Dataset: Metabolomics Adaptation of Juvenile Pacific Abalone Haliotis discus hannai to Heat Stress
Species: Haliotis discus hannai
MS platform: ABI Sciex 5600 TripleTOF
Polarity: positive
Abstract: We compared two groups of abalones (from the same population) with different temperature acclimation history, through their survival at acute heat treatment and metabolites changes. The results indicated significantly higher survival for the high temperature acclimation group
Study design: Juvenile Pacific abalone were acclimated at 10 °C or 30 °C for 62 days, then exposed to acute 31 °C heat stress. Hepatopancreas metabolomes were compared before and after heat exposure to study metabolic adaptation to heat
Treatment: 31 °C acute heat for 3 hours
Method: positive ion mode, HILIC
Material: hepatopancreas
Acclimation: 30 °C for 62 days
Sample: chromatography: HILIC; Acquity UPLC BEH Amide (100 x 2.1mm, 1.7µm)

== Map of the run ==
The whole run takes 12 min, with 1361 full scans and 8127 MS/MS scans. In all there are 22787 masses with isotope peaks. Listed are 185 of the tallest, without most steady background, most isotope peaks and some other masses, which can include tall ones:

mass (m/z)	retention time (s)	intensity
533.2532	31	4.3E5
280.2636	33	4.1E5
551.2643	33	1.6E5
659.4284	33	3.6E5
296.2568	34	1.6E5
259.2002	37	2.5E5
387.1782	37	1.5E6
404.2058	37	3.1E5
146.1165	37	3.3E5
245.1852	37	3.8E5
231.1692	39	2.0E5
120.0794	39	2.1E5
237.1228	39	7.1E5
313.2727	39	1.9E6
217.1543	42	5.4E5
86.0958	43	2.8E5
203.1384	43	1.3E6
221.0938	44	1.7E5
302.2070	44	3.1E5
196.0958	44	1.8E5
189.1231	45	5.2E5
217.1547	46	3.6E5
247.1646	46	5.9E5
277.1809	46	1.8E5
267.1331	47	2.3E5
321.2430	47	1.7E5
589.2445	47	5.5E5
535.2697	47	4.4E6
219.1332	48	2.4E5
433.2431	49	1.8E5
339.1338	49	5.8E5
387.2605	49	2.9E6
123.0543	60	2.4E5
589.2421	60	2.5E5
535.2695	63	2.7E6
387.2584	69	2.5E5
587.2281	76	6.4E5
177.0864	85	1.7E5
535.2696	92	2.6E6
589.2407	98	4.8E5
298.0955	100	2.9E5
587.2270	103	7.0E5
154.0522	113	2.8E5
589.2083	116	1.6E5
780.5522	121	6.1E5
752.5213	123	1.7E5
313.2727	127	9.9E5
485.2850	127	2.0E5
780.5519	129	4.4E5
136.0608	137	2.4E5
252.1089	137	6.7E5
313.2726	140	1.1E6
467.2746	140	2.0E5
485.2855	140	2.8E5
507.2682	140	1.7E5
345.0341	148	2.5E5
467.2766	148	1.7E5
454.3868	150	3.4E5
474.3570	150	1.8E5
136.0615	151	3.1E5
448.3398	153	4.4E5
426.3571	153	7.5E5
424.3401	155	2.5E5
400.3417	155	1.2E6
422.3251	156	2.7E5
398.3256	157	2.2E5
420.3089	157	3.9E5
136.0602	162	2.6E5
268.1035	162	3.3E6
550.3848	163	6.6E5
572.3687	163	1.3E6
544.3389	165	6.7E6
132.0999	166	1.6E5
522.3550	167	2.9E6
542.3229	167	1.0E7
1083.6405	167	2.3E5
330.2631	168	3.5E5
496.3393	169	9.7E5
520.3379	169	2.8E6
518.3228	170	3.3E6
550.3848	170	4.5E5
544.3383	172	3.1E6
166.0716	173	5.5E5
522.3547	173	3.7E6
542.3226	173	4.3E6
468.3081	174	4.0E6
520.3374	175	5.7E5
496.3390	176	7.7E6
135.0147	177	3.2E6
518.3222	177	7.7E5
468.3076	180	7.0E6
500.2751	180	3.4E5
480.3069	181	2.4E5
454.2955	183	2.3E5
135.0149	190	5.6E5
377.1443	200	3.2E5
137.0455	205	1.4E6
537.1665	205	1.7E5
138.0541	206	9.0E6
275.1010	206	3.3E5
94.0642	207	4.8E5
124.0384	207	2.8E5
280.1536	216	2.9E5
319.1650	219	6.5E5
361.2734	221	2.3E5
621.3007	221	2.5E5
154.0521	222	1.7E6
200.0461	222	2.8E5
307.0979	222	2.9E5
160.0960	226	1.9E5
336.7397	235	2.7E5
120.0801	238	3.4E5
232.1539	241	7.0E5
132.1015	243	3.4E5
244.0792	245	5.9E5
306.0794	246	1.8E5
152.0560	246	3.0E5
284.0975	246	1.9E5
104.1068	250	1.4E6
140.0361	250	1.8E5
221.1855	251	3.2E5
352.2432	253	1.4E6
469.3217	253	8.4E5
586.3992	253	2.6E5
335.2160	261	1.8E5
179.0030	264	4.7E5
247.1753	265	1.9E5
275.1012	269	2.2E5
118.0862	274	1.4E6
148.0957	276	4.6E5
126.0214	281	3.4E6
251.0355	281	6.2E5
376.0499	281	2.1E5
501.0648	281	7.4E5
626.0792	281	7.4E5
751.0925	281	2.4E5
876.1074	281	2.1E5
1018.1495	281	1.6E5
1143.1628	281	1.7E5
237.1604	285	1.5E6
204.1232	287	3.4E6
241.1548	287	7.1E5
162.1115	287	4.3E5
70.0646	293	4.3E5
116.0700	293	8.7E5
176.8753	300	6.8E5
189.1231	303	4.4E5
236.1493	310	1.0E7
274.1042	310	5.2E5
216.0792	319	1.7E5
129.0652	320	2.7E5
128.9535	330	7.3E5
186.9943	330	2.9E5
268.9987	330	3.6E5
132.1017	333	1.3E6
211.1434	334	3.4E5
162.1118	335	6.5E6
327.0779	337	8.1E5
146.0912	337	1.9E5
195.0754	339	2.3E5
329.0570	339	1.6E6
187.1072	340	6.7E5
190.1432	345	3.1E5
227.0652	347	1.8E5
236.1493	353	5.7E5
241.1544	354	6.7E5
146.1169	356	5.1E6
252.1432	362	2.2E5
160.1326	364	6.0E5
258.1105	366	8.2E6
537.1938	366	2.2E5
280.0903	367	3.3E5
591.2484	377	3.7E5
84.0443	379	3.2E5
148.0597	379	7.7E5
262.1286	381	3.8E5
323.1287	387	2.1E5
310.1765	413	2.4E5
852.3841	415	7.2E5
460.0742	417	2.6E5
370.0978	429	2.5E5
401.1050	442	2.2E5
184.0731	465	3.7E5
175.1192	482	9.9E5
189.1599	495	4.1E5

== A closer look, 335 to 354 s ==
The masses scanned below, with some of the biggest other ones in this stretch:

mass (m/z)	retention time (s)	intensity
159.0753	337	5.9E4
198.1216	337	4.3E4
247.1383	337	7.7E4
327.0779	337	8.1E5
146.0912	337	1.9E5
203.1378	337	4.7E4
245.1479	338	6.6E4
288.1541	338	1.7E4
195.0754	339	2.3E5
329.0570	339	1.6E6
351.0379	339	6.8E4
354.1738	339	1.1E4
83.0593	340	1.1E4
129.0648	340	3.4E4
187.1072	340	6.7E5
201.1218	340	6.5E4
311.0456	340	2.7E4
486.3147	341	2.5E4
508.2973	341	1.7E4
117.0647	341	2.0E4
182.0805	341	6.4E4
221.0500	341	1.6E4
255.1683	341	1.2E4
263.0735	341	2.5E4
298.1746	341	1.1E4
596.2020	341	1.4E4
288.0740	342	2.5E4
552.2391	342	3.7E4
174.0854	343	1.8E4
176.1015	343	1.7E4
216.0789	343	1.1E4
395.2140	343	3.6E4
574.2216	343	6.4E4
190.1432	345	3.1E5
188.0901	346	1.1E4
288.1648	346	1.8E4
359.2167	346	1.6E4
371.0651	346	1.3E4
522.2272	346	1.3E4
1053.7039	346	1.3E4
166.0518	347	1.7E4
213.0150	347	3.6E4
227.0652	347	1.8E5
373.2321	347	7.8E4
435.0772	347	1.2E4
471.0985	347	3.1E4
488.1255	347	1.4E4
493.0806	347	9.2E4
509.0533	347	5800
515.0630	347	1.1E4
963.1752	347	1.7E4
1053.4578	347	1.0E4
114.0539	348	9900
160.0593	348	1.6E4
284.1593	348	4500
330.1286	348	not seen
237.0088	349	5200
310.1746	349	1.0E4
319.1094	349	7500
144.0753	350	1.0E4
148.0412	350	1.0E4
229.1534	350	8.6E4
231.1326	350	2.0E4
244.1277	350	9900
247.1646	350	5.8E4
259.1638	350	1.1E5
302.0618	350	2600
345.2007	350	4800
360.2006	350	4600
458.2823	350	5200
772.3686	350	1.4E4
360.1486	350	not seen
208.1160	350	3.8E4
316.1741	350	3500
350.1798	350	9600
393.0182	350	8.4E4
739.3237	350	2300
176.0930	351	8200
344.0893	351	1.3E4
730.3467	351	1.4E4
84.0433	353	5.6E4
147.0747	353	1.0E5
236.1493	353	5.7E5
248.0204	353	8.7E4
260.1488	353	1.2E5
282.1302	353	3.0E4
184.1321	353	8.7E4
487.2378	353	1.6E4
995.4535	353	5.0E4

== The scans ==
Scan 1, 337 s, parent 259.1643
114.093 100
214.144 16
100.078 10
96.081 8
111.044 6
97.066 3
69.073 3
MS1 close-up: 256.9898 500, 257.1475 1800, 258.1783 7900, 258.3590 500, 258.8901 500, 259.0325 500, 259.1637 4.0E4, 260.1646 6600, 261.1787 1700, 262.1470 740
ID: Level 3: related to the [M+H]+ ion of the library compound, CCCC(=O)NCCCCCC(=O)O, with +C2H3NO (+57.0215 Da). Likely C12H22N2O4, observed as [M+H]+. The formula is firmer than the structure.
Peak formulas, by exact mass:
- 96.081 C6H10N+
- 97.066 C6H9O+
- 114.093 C6H12NO+

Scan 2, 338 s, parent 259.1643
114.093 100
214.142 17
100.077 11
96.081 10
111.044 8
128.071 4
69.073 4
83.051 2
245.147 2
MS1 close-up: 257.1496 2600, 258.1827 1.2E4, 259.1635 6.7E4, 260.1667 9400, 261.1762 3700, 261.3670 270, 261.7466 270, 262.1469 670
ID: Level 3: related to the [M+H]+ ion of a known compound, CCCC(=O)NCCCCCC(=O)O, with +C2H3NO (+57.0215 Da). So [M+H]+ of C12H22N2O4. The formula is firmer than the structure.
Peak formulas, by exact mass:
- 96.081 C6H10N+
- 100.077 C5H10NO+
- 114.093 C6H12NO+
- 128.071 C6H10NO2+

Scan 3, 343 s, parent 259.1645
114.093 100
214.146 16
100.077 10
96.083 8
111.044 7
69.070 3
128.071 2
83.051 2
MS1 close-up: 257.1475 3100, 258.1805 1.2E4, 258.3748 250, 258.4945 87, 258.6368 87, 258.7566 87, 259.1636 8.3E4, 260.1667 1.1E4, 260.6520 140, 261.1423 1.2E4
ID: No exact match. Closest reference: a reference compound, CCCC(=O)NCCCCCC(=O)O ([M+H]+ 202.1438), shifted by +57.0215 (+C2H3NO). That gives C12H22N2O4 ([M+H]+). The link is tentative.
Peak formulas, by exact mass:
- 69.070 C5H9+
- 96.083 C6H10N+
- 100.077 C5H10NO+
- 114.093 C6H12NO+
- 128.071 C6H10NO2+

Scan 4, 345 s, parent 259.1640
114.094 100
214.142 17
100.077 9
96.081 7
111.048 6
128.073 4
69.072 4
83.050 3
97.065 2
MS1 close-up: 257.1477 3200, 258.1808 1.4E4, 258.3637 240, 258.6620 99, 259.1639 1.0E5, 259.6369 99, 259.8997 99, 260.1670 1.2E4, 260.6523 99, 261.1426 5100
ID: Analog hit: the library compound | CCCC(=O)NCCCCCC(=O)O | [M+H]+ | delta +57.0215 | +C2H3NO. Formula C12H22N2O4, [M+H]+. The link is tentative.
Peak formulas, by exact mass:
- 69.072 C5H9+
- 96.081 C6H10N+
- 97.065 C6H9O+
- 100.077 C5H10NO+
- 114.094 C6H12NO+
- 128.073 C6H10NO2+

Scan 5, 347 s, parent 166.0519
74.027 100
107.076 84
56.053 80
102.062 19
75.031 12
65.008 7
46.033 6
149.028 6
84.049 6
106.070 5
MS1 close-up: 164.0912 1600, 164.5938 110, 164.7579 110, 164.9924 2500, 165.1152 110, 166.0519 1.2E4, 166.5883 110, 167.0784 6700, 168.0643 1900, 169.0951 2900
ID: The ion is C5H12NO3S+. Some main peaks are unassigned, so the spectrum may be mixed.

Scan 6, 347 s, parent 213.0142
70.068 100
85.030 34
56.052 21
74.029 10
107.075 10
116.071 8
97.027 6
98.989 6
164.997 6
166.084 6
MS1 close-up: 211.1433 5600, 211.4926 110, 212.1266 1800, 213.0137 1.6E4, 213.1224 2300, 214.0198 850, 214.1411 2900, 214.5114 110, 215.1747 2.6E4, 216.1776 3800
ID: No annotation.

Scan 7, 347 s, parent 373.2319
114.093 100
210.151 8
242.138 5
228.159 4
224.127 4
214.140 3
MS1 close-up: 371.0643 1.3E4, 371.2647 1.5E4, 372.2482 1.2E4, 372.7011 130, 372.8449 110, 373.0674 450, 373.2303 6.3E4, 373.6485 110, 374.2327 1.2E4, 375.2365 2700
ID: C18H33N2O6+; most likely C18H32N2O6 as [M+H]+. No structure assigned. Class: Carboxylic acids and derivatives.
Peak formulas, by exact mass:
- 114.093 C6H12NO+
- 210.151 C12H20NO2+
Possible structures for C18H32N2O6 [M+H]+ (probability):
- O=C(O)CCCCCNC(=O)CCCCC(=O)NCCCCCC(=O)O, p=0.18
- O=C(O)CCCCCNC(=O)CCCCCNC(=O)CCCCC(=O)O (in silico), p=0.15
- other, p=0.67

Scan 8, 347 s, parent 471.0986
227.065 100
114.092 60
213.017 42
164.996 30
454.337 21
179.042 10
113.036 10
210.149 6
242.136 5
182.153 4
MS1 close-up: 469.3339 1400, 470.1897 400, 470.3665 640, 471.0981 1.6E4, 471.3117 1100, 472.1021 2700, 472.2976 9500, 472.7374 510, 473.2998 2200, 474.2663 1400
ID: Candidate ion formulas, none certain: C14H25N4O10P2+, score 0.17.

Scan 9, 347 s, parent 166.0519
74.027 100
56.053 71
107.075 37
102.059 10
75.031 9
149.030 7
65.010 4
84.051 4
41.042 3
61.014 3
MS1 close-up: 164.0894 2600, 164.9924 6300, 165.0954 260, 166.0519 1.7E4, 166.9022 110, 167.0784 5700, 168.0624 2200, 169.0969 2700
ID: The ion is C5H12NO3S+. Some main peaks are unassigned, so the spectrum may be mixed.

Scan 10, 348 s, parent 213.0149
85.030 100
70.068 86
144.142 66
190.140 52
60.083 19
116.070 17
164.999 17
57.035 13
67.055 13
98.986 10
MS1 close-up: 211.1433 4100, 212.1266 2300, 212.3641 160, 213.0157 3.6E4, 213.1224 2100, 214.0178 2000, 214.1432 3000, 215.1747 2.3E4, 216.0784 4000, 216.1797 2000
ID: Unknown.

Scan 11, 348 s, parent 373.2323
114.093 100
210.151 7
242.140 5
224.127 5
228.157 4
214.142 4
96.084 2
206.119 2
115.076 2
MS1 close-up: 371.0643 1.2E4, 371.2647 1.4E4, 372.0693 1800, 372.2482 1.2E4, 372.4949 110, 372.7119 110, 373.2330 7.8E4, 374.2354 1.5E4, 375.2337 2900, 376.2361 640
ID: C18H33N2O6+; most likely C18H32N2O6 as [M+H]+. No structure assigned. Class: Carboxylic acids and derivatives.
Peak formulas, by exact mass:
- 114.093 C6H12NO+
- 210.151 C12H20NO2+
- 242.140 C12H20NO4+
Possible structures for C18H32N2O6 [M+H]+ (probability):
- O=C(O)CCCCCNC(=O)CCCCC(=O)NCCCCCC(=O)O, p=0.18
- O=C(O)CCCCCNC(=O)CCCCCNC(=O)CCCCC(=O)O (in silico), p=0.15
- other, p=0.67

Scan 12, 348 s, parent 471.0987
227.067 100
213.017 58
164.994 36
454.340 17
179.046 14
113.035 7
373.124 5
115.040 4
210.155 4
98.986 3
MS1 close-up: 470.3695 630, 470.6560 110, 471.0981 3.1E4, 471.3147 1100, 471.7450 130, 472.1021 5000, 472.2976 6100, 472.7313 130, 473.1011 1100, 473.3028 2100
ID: Candidate ion formulas, none certain: C15H24N2O13P+, score 0.13.

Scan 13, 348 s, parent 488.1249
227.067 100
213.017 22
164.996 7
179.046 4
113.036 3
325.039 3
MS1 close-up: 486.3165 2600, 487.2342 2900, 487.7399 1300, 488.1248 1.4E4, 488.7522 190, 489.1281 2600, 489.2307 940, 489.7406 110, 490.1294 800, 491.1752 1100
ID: Unassigned.

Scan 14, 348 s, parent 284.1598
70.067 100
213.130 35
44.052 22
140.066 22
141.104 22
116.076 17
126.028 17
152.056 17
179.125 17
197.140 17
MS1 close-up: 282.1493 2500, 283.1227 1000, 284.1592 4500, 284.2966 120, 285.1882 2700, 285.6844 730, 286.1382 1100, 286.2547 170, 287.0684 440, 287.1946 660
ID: Tentative composition C13H22N3O4+.
Peak formulas, by exact mass:
- 70.067 C4H8N+
- 141.104 C7H13N2O+
Possible structures for C13H21N3O4 [M+H]+ (probability):
- Ala-Pro-Pro, CC(N)C(=O)N1CCCC1C(=O)N1CCCC1C(=O)O, p=0.43
- Pro-Ala-Pro, CC(NC(=O)C1CCCN1)C(=O)N1CCCC1C(=O)O, p=0.06
- other, p=0.51

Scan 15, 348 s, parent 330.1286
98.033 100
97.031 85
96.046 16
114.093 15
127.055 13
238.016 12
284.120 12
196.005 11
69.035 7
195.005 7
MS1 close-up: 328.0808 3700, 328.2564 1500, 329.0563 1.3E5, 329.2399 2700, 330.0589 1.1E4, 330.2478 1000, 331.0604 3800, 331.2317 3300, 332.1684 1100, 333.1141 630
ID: By mass alone: 114.093 C6H12NO+, 69.035 C4H5O+.

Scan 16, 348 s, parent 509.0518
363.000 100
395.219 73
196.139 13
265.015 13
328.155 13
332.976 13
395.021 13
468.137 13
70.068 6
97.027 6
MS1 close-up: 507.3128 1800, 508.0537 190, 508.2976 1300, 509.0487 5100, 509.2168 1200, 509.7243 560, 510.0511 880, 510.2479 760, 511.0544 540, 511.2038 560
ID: Neutral losses: C6H10O4 to 363.000.

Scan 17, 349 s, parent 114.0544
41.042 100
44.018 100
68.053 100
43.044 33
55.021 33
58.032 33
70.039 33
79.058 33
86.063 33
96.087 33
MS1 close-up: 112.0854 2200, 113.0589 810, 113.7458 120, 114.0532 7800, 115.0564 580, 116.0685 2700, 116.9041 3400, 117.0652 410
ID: The ion is C5H8NO2+. Another ion of the same compound would help confirm this. Some main peaks are unassigned, so the spectrum may be mixed.

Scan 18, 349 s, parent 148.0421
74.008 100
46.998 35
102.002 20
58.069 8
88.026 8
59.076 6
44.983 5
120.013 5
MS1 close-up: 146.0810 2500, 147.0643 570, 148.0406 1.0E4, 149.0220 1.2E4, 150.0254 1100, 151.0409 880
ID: The ion is C5H10NO2S+. Another ion of the same compound would help confirm this.
Peak formulas, by exact mass:
- 74.008 C2H4NS+ loss of C3H6O2
- 102.002 C3H4NOS+ loss of C2H6O
- 120.013 C3H6NO2S+ loss of C2H4

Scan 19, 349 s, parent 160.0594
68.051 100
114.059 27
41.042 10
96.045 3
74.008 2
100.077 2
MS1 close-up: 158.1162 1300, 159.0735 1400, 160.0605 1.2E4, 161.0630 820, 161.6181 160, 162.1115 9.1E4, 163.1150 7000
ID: C6H10NO4+; most likely C6H9NO4 as [M+H]+. No structure assigned. Class: Carboxylic acids and derivatives.
Peak formulas, by exact mass:
- 68.051 C4H6N+ loss of C2H4O4
Possible structures for C6H9NO4 [M+H]+ (probability):
- O=C(O)C1CCC(C(=O)O)N1, p=0.48
- pyrrolidine-2,4-dicarboxylic acid, O=C(O)C1CNC(C(=O)O)C1, p=0.05
- other, p=0.47

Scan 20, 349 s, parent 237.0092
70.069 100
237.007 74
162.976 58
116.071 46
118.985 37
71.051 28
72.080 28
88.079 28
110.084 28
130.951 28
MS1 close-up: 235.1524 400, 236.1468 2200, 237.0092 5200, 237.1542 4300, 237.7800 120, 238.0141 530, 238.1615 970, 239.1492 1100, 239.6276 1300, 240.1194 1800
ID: By mass alone: 71.051 C4H7O+.

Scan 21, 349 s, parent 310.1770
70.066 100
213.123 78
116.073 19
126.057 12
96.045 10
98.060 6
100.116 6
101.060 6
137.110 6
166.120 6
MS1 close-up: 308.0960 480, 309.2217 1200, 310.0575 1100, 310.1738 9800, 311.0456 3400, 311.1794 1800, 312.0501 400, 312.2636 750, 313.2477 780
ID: [M+H]+ of C15H23N3O4; probably Pro-Pro-Pro, O=C(O)C1CCCN1C(=O)C1CCCN1C(=O)C1CCCN1 or a near isomer. Class: Polypeptides.
Peak formulas, by exact mass:
- 70.066 C4H8N+
- 96.045 C5H6NO+
- 98.060 C5H8NO+
- 101.060 C5H9O2+
- 116.073 C5H10NO2+
- 126.057 C6H8NO2+
- 137.110 C8H13N2+
- 166.120 C5H16N3O3+
- 213.123 C10H17N2O3+ loss of C5H7NO

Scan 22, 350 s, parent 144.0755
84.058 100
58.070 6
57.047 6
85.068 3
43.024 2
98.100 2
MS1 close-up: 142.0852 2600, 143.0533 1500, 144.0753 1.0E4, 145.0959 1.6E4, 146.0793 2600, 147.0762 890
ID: Candidate ion formulas, none certain: C5H10N3O2+, score 0.17.

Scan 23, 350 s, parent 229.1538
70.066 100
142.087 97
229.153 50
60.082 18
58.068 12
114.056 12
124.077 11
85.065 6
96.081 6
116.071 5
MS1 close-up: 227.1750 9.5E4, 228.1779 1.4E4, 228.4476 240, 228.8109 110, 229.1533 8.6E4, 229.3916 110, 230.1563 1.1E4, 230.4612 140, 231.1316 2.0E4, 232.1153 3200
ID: Tentatively Tmap, CC(C(=O)N1CCCC1C(=O)[O-])[N+](C)(C)C or a related isomer (C11H21N2O3, [M]+). Class: Carboxylic acids and derivatives.
Peak formulas, by exact mass:
- 60.082 C3H10N+
- 70.066 C4H8N+
- 85.065 C5H9O+
- 96.081 C6H10N+
- 114.056 C5H8NO2+
- 116.071 C5H10NO2+
- 124.077 C7H10NO+
- 142.087 C7H12NO2+ loss of C4H9NO
Possible structures for C11H20N2O3 [M]+ (probability):
- Tmap, CC(C(=O)N1CCCC1C(=O)[O-])[N+](C)(C)C, p=0.40
- other, p=0.60

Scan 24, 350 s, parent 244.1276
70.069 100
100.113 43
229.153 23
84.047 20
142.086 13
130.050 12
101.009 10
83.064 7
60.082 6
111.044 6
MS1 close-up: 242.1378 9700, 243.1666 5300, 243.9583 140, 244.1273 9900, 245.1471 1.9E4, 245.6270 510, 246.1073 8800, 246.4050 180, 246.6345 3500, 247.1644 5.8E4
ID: By mass alone: 60.082 C3H10N+.

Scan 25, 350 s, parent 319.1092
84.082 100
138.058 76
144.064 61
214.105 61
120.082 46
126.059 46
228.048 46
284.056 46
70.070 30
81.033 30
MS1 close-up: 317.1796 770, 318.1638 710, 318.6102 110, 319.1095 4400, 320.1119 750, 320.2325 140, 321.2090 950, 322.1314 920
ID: Tentative composition C12H19N2O8+. Another ion of the same compound would help confirm this.
Peak formulas, by exact mass:
- 81.033 C5H5O+
- 84.082 C5H10N+
- 120.082 C8H10N+
- 138.058 C7H8NO2+

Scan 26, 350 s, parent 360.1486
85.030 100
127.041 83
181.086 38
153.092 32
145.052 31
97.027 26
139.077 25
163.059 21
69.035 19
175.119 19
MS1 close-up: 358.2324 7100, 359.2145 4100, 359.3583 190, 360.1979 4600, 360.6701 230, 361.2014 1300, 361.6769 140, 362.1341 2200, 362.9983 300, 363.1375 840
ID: The ion is C12H26NO11+.
Peak formulas, by exact mass:
- 69.035 C4H5O+
- 85.030 C4H5O2+
- 127.041 C6H7O3+
- 139.077 C8H11O2+
- 153.092 C9H13O2+
- 181.086 C10H13O3+

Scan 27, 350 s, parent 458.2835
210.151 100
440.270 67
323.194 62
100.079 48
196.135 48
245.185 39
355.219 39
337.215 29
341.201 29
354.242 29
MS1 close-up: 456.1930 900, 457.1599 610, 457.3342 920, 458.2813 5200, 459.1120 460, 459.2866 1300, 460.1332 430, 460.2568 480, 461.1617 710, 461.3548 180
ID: Not annotated.

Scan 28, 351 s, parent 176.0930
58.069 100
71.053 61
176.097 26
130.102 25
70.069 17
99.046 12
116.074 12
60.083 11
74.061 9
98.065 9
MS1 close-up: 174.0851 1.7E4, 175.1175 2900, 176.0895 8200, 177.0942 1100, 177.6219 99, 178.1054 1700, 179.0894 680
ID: Neutral losses: C2H4O2 to 116.074. By mass alone: 99.046 C5H7O2+, 74.061 C3H8NO+.

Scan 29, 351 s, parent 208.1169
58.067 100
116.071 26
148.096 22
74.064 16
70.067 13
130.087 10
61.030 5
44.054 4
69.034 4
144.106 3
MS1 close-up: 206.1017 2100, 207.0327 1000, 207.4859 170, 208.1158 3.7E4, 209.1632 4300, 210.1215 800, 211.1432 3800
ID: C8H18NO5+; most likely C8H17NO5 as [M+H]+. No structure assigned.
Peak formulas, by exact mass:
- 58.067 C3H8N+
- 61.030 C2H5O2+
- 70.067 C4H8N+
- 116.071 C5H10NO2+ loss of C3H8O3
- 130.087 C6H12NO2+ loss of C2H6O3

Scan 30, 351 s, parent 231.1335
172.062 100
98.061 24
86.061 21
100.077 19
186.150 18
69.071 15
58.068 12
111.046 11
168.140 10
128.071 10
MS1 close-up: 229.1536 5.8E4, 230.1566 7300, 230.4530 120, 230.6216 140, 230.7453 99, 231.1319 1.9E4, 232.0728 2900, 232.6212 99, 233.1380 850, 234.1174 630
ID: Tentative composition C10H19N2O4+.
Peak formulas, by exact mass:
- 69.071 C5H9+
- 86.061 C4H8NO+
- 98.061 C5H8NO+
- 100.077 C5H10NO+
- 111.046 C6H7O2+
- 128.071 C6H10NO2+
- 172.062 C7H10NO4+ loss of C3H9N

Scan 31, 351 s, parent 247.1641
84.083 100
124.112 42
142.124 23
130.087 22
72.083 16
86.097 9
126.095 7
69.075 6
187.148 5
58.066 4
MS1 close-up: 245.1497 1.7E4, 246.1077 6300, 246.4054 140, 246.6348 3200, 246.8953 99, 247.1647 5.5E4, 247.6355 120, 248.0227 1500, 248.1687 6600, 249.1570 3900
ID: C11H23N2O4+; most likely C11H22N2O4 as [M+H]+. No structure assigned. Class: Carboxylic acids and derivatives.
Peak formulas, by exact mass:
- 72.083 C4H10N+
- 84.083 C5H10N+
- 86.097 C5H12N+
- 124.112 C8H14N+
- 130.087 C6H12NO2+
- 142.124 C8H16NO+

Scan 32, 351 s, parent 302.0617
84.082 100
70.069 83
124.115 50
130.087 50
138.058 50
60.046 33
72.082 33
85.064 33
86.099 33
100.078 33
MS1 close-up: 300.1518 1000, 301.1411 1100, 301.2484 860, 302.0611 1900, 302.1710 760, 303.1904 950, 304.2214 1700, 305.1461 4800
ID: By mass alone: 86.099 C5H12N+, 84.082 C5H10N+, 72.082 C4H10N+, 60.046 C2H6NO+. Possible markers: 86.099 (leucine or isoleucine immonium), 84.082 (lysine or pipecolate immonium).

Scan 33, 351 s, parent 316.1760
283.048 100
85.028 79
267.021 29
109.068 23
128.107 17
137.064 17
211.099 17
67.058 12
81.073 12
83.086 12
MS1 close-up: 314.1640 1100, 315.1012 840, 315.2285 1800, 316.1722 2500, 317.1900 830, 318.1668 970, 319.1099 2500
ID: By mass alone: 83.086 C6H11+.

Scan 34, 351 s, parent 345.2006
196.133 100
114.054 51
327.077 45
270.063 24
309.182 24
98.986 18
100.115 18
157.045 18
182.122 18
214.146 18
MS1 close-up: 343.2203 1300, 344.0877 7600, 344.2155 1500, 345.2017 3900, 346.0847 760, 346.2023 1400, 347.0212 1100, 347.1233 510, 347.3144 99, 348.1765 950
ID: Neutral losses: 2 H2O to 309.182.

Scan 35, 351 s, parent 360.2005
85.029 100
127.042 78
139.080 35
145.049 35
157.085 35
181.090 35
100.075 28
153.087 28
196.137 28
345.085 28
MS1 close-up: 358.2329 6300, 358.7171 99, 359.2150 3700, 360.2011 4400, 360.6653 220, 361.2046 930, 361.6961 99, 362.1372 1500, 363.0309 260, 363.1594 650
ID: No annotation.

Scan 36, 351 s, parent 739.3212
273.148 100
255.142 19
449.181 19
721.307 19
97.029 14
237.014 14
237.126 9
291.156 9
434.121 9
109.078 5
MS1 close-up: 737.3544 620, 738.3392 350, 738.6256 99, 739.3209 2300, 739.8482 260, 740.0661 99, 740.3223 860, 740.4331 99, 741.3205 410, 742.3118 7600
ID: Candidate ion formulas, none certain: C42H47N2O10+, score 0.58; C30H51N4O17+, score 0.12. The first would be C42H46N2O10 as [M+H]+. Under C42H47N2O10+: fragments: 291.156 C12H23N2O6+, 273.148 C12H21N2O5+, 255.142 C17H19O2+, 237.126 C12H17N2O3+, 109.078 C6H9N2+, 97.029 C5H5O2+.

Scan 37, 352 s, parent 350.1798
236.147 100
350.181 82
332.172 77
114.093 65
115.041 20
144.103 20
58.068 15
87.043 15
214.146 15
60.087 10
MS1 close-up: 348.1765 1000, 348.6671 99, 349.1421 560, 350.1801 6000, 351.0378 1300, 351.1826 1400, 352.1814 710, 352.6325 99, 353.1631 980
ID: Neutral losses: H2O to 332.172. By mass alone: 114.093 C6H12NO+.

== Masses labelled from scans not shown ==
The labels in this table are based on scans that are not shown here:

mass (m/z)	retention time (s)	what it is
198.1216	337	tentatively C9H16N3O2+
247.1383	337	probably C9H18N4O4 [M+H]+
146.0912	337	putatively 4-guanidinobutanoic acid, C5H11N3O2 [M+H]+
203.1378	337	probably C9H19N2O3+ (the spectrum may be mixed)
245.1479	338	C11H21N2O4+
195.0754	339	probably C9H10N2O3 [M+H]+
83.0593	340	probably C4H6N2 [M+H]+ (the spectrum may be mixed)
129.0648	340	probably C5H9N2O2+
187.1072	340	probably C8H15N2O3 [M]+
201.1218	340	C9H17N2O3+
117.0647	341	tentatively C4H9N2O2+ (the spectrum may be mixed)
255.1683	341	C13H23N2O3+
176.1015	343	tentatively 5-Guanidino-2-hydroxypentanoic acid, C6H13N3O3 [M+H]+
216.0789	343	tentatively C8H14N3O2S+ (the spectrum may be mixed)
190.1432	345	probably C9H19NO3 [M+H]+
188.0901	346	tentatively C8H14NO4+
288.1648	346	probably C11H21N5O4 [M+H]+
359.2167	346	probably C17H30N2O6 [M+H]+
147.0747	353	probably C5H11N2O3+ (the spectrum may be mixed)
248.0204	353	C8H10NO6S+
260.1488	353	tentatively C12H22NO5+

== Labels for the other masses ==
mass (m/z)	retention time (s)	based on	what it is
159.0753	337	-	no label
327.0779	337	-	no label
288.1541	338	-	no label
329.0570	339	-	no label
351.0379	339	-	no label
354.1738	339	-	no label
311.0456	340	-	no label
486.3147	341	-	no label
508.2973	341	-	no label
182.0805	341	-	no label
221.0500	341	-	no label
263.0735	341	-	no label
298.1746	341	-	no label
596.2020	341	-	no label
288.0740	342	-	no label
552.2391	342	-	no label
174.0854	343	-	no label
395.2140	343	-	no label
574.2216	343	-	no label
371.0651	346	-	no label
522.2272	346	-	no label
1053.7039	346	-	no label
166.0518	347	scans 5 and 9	probably C5H12NO3S+ (the spectrum may be mixed)
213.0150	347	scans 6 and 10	no label
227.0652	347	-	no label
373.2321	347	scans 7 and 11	probably C18H32N2O6 [M+H]+
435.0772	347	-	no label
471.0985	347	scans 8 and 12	no label
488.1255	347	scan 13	no label
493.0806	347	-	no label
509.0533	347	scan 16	no label
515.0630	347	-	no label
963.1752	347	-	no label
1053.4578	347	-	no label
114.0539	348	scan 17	probably C5H8NO2+ (the spectrum may be mixed)
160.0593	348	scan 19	probably C6H9NO4 [M+H]+
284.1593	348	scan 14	tentatively C13H22N3O4+
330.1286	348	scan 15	no label
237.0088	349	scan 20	no label
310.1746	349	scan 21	likely Pro-Pro-Pro or an isomer, C15H23N3O4 [M+H]+
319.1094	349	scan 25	tentatively C12H19N2O8+
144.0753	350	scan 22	no label
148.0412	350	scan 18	probably C5H10NO2S+
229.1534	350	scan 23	tentatively Tmap or an isomer, C11H21N2O3 [M]+
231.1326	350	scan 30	tentatively C10H19N2O4+
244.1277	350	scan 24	no label
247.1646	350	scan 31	probably C11H22N2O4 [M+H]+
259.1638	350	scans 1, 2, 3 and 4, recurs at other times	probably C12H22N2O4 [M+H]+ (perhaps background, or a peak's tail)
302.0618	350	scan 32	no label
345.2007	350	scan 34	no label
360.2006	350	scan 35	no label
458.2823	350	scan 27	no label
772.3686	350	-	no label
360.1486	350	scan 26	C12H26NO11+ (not in the survey scan, so doubtful)
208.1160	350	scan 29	probably C8H17NO5 [M+H]+
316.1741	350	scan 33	no label
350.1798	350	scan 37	no label
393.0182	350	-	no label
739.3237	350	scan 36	no label
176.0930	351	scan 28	no label
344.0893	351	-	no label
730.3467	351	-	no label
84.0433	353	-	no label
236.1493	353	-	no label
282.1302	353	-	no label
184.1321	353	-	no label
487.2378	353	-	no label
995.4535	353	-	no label